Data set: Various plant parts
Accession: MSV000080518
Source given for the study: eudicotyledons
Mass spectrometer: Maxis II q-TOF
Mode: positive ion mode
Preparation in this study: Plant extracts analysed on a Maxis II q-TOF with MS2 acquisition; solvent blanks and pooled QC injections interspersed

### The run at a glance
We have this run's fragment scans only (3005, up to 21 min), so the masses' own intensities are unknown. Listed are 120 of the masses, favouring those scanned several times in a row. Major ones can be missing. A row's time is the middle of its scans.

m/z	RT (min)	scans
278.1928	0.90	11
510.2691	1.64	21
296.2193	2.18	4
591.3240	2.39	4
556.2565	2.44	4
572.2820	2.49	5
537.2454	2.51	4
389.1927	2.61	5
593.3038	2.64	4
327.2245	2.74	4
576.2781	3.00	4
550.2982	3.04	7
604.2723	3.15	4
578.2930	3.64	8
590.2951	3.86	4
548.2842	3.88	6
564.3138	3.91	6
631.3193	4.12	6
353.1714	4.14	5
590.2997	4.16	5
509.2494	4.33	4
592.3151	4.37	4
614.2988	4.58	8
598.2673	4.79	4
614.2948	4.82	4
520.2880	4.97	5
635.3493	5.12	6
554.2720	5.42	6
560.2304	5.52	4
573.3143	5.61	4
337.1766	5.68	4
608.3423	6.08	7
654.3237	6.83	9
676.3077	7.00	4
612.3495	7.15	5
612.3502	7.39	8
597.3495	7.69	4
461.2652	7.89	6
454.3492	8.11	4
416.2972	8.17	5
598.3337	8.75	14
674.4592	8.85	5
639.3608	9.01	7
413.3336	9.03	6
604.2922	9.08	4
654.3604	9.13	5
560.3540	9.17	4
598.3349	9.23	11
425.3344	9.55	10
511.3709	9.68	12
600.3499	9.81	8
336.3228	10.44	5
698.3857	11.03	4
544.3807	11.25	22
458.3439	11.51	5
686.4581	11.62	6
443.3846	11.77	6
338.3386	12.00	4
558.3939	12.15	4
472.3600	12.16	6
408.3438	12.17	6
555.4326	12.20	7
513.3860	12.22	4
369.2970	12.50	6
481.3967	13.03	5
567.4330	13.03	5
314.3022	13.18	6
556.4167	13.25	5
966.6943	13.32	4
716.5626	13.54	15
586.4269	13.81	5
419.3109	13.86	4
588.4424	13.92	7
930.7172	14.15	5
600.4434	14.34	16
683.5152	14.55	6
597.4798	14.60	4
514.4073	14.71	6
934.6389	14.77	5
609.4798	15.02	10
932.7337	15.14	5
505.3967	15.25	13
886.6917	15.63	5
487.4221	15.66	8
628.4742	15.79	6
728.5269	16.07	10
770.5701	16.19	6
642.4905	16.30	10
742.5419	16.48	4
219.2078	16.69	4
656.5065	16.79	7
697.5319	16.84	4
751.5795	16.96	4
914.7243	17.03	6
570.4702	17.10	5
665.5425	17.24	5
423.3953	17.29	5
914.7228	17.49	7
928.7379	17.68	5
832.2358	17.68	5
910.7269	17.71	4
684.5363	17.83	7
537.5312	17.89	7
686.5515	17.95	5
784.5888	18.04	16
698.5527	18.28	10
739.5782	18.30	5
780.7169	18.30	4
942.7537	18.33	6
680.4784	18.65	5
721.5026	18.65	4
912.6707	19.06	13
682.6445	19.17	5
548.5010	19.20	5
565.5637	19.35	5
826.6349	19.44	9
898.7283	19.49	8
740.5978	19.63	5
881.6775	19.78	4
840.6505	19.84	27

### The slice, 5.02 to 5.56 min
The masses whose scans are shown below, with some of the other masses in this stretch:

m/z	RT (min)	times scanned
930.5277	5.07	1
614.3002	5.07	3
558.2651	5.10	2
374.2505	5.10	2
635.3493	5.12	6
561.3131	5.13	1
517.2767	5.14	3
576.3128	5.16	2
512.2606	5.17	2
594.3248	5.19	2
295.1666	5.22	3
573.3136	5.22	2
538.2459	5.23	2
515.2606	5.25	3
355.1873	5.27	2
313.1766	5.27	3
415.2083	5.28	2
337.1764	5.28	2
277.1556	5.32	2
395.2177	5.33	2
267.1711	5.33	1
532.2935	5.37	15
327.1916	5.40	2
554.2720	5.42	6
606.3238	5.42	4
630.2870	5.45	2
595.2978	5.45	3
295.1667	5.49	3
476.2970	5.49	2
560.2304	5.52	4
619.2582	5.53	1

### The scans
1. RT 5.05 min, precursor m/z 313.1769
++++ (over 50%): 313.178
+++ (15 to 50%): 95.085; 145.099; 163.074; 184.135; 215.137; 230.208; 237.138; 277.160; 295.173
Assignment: Tentative composition C20H25O3+. A better scan would help confirm this.

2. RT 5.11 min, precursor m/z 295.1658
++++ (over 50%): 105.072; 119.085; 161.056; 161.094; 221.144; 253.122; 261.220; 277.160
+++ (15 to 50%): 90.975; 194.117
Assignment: Tentative composition C20H23O2+. A better scan would help confirm this. Some main peaks are unassigned, so the spectrum may be mixed.

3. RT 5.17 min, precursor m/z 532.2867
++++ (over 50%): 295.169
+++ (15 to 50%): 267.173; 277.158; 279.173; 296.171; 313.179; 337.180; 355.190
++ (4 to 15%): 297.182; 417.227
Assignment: C29H42NO8+; most likely C29H38O8 as [M+NH4]+. No structure assigned. Estimated probability 0.87. Class: Prenol lipids. A better scan would help confirm this.
Assigned peaks: 267.173: C19H23O+; 277.158: C20H21O+; 279.173: C20H23O+; 295.169: C20H23O2+; 297.182: C20H25O2+; 313.179: C20H25O3+; 337.180: C22H25O3+; 355.190: C22H27O4+; 417.227: C24H33O6+

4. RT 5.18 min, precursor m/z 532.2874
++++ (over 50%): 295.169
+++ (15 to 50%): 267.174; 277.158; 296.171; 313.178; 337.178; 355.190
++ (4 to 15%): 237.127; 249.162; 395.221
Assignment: C29H42NO8+; most likely C29H38O8 as [M+NH4]+. No structure assigned. Estimated probability 0.93.
Assigned peaks: 237.127: C17H17O+; 249.162: C19H21+; 267.174: C19H23O+; 277.158: C20H21O+; 295.169: C20H23O2+; 313.178: C20H25O3+; 337.178: C22H25O3+; 355.190: C22H27O4+; 395.221: C25H31O4+

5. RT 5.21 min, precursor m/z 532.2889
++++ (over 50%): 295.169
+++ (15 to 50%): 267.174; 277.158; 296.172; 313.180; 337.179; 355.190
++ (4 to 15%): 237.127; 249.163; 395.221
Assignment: C29H42NO8+; most likely C29H38O8 as [M+NH4]+. No structure assigned. Estimated probability 0.93. Class: Prenol lipids.
Assigned peaks: 237.127: C17H17O+; 249.163: C19H21+; 267.174: C19H23O+; 277.158: C20H21O+; 295.169: C20H23O2+; 313.180: C20H25O3+; 337.179: C22H25O3+; 355.190: C22H27O4+; 395.221: C25H31O4+

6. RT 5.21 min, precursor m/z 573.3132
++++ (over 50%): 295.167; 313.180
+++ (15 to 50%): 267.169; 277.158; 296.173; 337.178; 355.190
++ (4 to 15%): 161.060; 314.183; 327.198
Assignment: Tentative composition C31H45N2O8+. This ion alone may not settle the call. Estimated probability 0.77.
Assigned peaks: 161.060: C10H9O2+; 267.169: C14H23N2O3+; 277.158: C20H21O+; 313.180: C20H25O3+; 355.190: C22H27O4+

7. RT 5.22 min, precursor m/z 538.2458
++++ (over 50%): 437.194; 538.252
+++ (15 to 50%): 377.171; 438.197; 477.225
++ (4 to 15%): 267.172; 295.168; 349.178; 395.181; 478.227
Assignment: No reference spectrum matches. Formula candidates: C27H40NO8S+ 0.13.

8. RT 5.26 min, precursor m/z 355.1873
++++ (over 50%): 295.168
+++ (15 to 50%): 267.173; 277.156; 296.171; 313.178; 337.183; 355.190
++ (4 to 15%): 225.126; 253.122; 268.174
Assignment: The ion is C22H27O4+. Estimated probability 1.00.
Assigned peaks: 225.126: C16H17O+; 253.122: C17H17O2+; 267.173: C19H23O+ (C3H4O3 lost); 277.156: C20H21O+ (C2H6O3 lost); 295.168: C20H23O2+ (C2H4O2 lost); 313.178: C20H25O3+ (C2H2O lost); 337.183: C22H25O3+ (H2O lost); 355.190: precursor

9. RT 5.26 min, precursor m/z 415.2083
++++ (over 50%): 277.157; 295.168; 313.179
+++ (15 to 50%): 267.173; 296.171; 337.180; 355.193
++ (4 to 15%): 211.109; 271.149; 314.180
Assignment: Reads as calcium adduct ion (CaC18H35N2O6+). Estimated probability 0.59.

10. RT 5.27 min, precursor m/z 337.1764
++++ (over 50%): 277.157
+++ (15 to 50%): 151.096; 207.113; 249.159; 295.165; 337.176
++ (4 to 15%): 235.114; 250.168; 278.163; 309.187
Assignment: Reads as calcium adduct ion (CaC13H31NO6+). Estimated probability 0.60.

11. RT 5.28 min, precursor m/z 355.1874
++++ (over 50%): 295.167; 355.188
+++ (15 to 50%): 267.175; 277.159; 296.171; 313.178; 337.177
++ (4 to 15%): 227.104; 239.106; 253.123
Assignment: The ion is C22H27O4+. Estimated probability 1.00.
Assigned peaks: 227.104: C15H15O2+; 239.106: C16H15O2+; 253.123: C17H17O2+; 267.175: C19H23O+ (C3H4O3 lost); 277.159: C20H21O+ (C2H6O3 lost); 295.167: C20H23O2+ (C2H4O2 lost); 313.178: C20H25O3+ (C2H2O lost); 337.177: C22H25O3+ (H2O lost); 355.188: precursor

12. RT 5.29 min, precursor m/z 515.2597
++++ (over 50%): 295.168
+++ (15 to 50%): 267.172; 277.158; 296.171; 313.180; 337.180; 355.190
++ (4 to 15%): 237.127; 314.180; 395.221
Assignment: C29H39O8+; most likely C29H38O8 as [M+H]+. No structure assigned. Estimated probability 0.79.
Assigned peaks: 237.127: C17H17O+; 267.172: C19H23O+; 277.158: C20H21O+; 295.168: C20H23O2+; 313.180: C20H25O3+; 337.180: C22H25O3+; 355.190: C22H27O4+; 395.221: C25H31O4+

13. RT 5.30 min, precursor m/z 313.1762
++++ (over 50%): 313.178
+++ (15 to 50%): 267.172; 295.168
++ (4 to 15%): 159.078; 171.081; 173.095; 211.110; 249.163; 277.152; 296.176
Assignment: Tentative composition C20H25O3+. A better scan would help confirm this. Estimated probability 0.50.
Assigned peaks: 171.081: C12H11O+; 173.095: C12H13O+; 211.110: C15H15O+; 249.163: C19H21+ (CH2O2 + H2O lost); 267.172: C19H23O+ (CH2O2 lost); 295.168: C20H23O2+ (H2O lost); 313.178: precursor

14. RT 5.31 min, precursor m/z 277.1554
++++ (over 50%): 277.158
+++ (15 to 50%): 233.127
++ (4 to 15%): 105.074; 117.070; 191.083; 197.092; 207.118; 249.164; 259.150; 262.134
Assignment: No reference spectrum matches. Formula: undetermined.

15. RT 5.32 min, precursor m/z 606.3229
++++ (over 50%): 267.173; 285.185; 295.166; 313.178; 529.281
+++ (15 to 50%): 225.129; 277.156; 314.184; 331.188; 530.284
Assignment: Tentatively CC(=O)OC1C(C)=CC23OC2(CC(C)C3OC(C)=O)C(=O)C(C)C(OC(C)=O)C2C(C1OC(=O)C1(C)CC1C)C2(C)C or a related isomer (C32H44O10, [M+NH4]+). Estimated probability 0.50. Class: Prenol lipids.
Candidates for C32H44O10 [M+NH4]+, with the chance of each: CC(=O)OC1C(C)=CC23OC2(CC(C)C3OC(C)=O)C(=O)C(C)C(OC(C)=O)C2C(C1OC(=O)C1(C)CC1C)C2(C)C, p=31%; CC(=O)OC1C(C)=CC23OC2(CC(C)C3OC(=O)C2(C)CC2C)C(=O)C(C)C(OC(C)=O)C2C(C1OC(C)=O)C2(C)C, p=12%; none of these, p=57%
Assigned peaks: 225.129: C16H17O+; 267.173: C19H23O+; 277.156: C20H21O+; 285.185: C19H25O2+; 295.166: C20H23O2+; 313.178: C20H25O3+; 331.188: C20H27O4+; 529.281: C30H41O8+ (C2H7NO2 lost)

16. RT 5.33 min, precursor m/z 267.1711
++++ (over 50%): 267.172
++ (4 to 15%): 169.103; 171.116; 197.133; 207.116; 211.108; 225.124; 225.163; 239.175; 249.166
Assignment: Tentative composition C19H23O+. A better scan would help confirm this.

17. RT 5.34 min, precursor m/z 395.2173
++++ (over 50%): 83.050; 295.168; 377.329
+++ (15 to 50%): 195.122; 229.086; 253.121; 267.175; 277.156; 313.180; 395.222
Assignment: Tentative composition C25H31O4+. May be an in-source fragment. Estimated probability 0.70.
Assigned peaks: 83.050: C5H7O+; 229.086: C14H13O3+; 253.121: C17H17O2+; 267.175: C19H23O+; 277.156: C20H21O+; 295.168: C20H23O2+; 313.180: C20H25O3+ (C5H6O lost); 395.222: precursor

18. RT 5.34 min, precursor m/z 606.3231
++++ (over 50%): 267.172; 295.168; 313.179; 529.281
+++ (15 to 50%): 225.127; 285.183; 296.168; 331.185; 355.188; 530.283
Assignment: The ion is C32H48NO10+. Estimated probability 0.93.
Assigned peaks: 225.127: C16H17O+; 267.172: C19H23O+; 285.183: C19H25O2+; 295.168: C20H23O2+; 296.168: C12H26NO7+; 313.179: C20H25O3+; 355.188: C22H27O4+; 529.281: C30H41O8+ (C2H7NO2 lost)

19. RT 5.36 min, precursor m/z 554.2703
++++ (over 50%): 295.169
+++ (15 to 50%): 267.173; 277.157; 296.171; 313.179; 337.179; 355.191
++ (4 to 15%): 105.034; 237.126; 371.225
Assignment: C31H40NO8+; most likely C31H36O8 as [M+NH4]+. No structure assigned. Estimated probability 0.82.
Assigned peaks: 105.034: C7H5O+; 237.126: C17H17O+; 267.173: C19H23O+; 277.157: C20H21O+; 295.169: C20H23O2+; 313.179: C20H25O3+; 337.179: C22H25O3+; 355.191: C22H27O4+

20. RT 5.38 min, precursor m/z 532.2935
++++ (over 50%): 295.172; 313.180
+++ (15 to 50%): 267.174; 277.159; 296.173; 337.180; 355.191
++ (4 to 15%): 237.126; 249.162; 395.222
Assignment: The ion is C29H42NO8+. Estimated probability 0.91. Class: Prenol lipids. A better scan would help confirm this.
Assigned peaks: 237.126: C17H17O+; 249.162: C19H21+; 267.174: C19H23O+; 277.159: C20H21O+; 313.180: C20H25O3+; 337.180: C22H25O3+; 355.191: C22H27O4+; 395.222: C25H31O4+

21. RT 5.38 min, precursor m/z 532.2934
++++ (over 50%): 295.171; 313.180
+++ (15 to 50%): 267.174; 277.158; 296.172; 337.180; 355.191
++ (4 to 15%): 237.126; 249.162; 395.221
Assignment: The ion is C29H42NO8+. Estimated probability 0.91. Class: Prenol lipids. A better scan would help confirm this.
Assigned peaks: 237.126: C17H17O+; 249.162: C19H21+; 267.174: C19H23O+; 277.158: C20H21O+; 313.180: C20H25O3+; 337.180: C22H25O3+; 355.191: C22H27O4+; 395.221: C25H31O4+

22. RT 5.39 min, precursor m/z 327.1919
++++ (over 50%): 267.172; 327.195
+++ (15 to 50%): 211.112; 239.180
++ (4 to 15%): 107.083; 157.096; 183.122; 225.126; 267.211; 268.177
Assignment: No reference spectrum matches. Formula candidates: C16H27N2O5+ 0.45. Mass differences fit C2H4O2 to 267.172.

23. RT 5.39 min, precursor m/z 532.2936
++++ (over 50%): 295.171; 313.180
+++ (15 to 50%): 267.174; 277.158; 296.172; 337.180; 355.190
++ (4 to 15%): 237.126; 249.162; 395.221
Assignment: The ion is C29H42NO8+. Estimated probability 0.91. Class: Prenol lipids. A better scan would help confirm this.
Assigned peaks: 237.126: C17H17O+; 249.162: C19H21+; 267.174: C19H23O+; 277.158: C20H21O+; 313.180: C20H25O3+; 337.180: C22H25O3+; 355.190: C22H27O4+; 395.221: C25H31O4+

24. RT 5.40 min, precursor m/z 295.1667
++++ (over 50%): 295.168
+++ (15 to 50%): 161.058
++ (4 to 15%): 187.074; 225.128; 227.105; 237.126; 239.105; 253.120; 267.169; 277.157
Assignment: The ion is C20H23O2+. Estimated probability 0.93.
Assigned peaks: 161.058: C10H9O2+; 187.074: C12H11O2+; 225.128: C16H17O+ (C4H6O lost); 227.105: C15H15O2+ (C5H8 lost); 237.126: C17H17O+ (C3H6O lost); 239.105: C16H15O2+ (C4H8 lost); 253.120: C17H17O2+ (C3H6 lost); 277.157: C20H21O+ (H2O lost); 295.168: precursor

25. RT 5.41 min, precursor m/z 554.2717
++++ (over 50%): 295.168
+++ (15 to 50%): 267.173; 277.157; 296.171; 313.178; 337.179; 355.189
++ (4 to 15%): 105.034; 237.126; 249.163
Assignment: C31H40NO8+; most likely C31H36O8 as [M+NH4]+. No structure assigned. Estimated probability 0.82.
Assigned peaks: 105.034: C7H5O+; 237.126: C17H17O+; 249.163: C19H21+; 267.173: C19H23O+; 277.157: C20H21O+; 295.168: C20H23O2+; 313.178: C20H25O3+; 337.179: C22H25O3+; 355.189: C22H27O4+

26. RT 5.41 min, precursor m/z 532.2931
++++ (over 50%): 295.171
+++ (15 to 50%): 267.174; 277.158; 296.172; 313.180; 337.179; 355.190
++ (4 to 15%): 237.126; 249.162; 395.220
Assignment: Tentative composition C29H42NO8+. Estimated probability 0.90. Class: Prenol lipids. A better scan would help confirm this.
Assigned peaks: 237.126: C17H17O+; 249.162: C19H21+; 267.174: C19H23O+; 277.158: C20H21O+; 295.171: C20H23O2+; 313.180: C20H25O3+; 337.179: C22H25O3+; 355.190: C22H27O4+; 395.220: C25H31O4+

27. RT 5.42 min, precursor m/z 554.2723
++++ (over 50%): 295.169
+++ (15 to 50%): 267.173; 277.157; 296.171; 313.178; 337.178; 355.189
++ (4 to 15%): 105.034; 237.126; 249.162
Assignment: C31H40NO8+; most likely C31H36O8 as [M+NH4]+. No structure assigned. Estimated probability 0.82.
Assigned peaks: 105.034: C7H5O+; 237.126: C17H17O+; 249.162: C19H21+; 267.173: C19H23O+; 277.157: C20H21O+; 295.169: C20H23O2+; 313.178: C20H25O3+; 337.178: C22H25O3+; 355.189: C22H27O4+

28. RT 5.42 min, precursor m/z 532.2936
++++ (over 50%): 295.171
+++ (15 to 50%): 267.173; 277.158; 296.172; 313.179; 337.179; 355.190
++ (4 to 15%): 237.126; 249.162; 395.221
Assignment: Tentative composition C29H42NO8+. Estimated probability 0.89. Class: Prenol lipids. A better scan would help confirm this.
Assigned peaks: 237.126: C17H17O+; 249.162: C19H21+; 267.173: C19H23O+; 277.158: C20H21O+; 313.179: C20H25O3+; 337.179: C22H25O3+; 355.190: C22H27O4+; 395.221: C25H31O4+

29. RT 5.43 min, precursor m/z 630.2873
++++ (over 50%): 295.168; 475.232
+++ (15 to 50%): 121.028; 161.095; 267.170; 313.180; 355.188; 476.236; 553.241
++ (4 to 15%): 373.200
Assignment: C33H44NO11+; most likely C33H40O11 as [M+NH4]+. No structure assigned. Estimated probability 0.96. Class: Prenol lipids.
Assigned peaks: 121.028: C7H5O2+; 161.095: C11H13O+; 295.168: C20H23O2+; 313.180: C20H25O3+; 355.188: C22H27O4+; 373.200: C22H29O5+; 475.232: C26H35O8+; 553.241: C31H37O9+ (C2H7NO2 lost)

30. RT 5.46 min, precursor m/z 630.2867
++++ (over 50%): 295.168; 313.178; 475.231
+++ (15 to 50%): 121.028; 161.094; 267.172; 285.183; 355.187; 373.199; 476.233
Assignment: C33H44NO11+; most likely C33H40O11 as [M+NH4]+. No structure assigned. Estimated probability 0.97. Class: Prenol lipids.
Assigned peaks: 121.028: C7H5O2+; 161.094: C11H13O+; 267.172: C19H23O+; 285.183: C19H25O2+; 295.168: C20H23O2+; 313.178: C20H25O3+; 355.187: C22H27O4+; 373.199: C22H29O5+; 475.231: C26H35O8+

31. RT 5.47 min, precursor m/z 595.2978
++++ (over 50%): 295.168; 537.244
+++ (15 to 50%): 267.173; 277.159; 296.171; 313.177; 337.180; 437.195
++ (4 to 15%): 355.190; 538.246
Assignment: Tentative composition C33H43N2O8+. This ion alone may not settle the call. Estimated probability 0.62.
Assigned peaks: 277.159: C20H21O+; 337.180: C22H25O3+; 355.190: C22H27O4+; 537.244: C31H37O8+ (C2H6N2 lost)

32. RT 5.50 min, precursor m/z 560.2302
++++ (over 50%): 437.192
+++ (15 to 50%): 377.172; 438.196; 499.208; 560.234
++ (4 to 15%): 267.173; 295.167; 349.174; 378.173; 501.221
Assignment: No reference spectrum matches. Formula candidates: C25H38NO13+ 0.15; C20H38N3O15+ 0.10.

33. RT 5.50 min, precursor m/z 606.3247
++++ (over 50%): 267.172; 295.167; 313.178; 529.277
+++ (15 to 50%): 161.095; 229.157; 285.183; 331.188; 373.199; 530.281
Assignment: C32H48NO10+; most likely C32H44O10 as [M+NH4]+. No structure assigned. Estimated probability 0.96. Class: Prenol lipids.
Assigned peaks: 161.095: C11H13O+; 229.157: C16H21O+; 267.172: C19H23O+; 285.183: C19H25O2+; 295.167: C20H23O2+; 313.178: C20H25O3+; 331.188: C20H27O4+; 373.199: C22H29O5+; 529.277: C30H41O8+ (C2H7NO2 lost)

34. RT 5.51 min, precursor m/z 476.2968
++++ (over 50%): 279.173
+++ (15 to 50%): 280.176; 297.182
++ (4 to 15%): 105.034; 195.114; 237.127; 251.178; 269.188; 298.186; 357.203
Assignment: C27H42NO6+; most likely C27H38O6 as [M+NH4]+. No structure assigned. Some main peaks are unassigned, so the spectrum may be mixed.

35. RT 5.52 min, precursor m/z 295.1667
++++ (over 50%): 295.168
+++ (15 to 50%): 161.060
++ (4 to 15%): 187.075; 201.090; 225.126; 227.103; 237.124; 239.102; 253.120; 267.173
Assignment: The ion is C20H23O2+. Estimated probability 0.93.
Assigned peaks: 161.060: C10H9O2+; 187.075: C12H11O2+; 201.090: C13H13O2+ (C7H10 lost); 225.126: C16H17O+ (C4H6O lost); 253.120: C17H17O2+ (C3H6 lost); 267.173: C19H23O+ (CO lost); 295.168: precursor

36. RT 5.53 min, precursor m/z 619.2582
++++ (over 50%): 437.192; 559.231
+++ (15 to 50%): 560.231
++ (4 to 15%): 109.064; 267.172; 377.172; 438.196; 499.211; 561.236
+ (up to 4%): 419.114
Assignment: Tentative composition C33H40NaO10+. This ion alone may not settle the call. Estimated probability 0.80.
Assigned peaks: 109.064: C7H9O+

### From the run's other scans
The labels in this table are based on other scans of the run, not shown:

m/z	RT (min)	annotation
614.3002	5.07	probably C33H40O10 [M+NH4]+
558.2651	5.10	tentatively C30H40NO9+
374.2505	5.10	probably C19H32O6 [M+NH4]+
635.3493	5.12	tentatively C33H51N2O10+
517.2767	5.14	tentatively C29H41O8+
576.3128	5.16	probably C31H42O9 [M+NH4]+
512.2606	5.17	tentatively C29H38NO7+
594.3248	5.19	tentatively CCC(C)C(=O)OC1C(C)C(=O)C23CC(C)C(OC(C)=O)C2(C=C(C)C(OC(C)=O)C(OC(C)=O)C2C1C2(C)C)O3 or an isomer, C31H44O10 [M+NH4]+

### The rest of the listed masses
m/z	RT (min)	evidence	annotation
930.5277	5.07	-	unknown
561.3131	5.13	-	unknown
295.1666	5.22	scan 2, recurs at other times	tentatively C20H23O2+ (the spectrum may be mixed) (perhaps background, or a peak's tail)
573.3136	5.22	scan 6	tentatively C31H45N2O8+
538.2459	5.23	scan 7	unknown
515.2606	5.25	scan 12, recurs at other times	probably C29H38O8 [M+H]+ (perhaps background, or a peak's tail)
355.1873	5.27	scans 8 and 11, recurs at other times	C22H27O4+ (perhaps background, or a peak's tail)
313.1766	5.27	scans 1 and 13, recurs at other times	tentatively C20H25O3+ (perhaps background, or a peak's tail)
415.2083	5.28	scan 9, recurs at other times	probably a calcium adduct ion (perhaps background, or a peak's tail)
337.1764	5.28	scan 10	probably a calcium adduct ion
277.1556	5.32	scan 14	unknown
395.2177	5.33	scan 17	tentatively C25H31O4+
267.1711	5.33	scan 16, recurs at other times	tentatively C19H23O+ (perhaps background, or a peak's tail)
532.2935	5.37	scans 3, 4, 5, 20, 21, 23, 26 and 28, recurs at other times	probably C29H38O8 [M+NH4]+ (perhaps background, or a peak's tail)
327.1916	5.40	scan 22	unknown
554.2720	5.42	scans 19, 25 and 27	probably C31H36O8 [M+NH4]+
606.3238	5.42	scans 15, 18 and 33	tentatively CC(=O)OC1C(C)=CC23OC2(CC(C)C3OC(C)=O)C(=O)C(C)C(OC(C)=O)C2C(C1OC(=O)C1(C)CC1C)C2(C)C or an isomer, C32H44O10 [M+NH4]+
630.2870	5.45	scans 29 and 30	probably C33H40O11 [M+NH4]+
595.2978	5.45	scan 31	tentatively C33H43N2O8+
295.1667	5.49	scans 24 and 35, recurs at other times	C20H23O2+ (perhaps background, or a peak's tail)
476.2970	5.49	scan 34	probably C27H38O6 [M+NH4]+ (the spectrum may be mixed)
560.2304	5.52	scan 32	unknown
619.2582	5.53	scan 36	tentatively C33H40NaO10+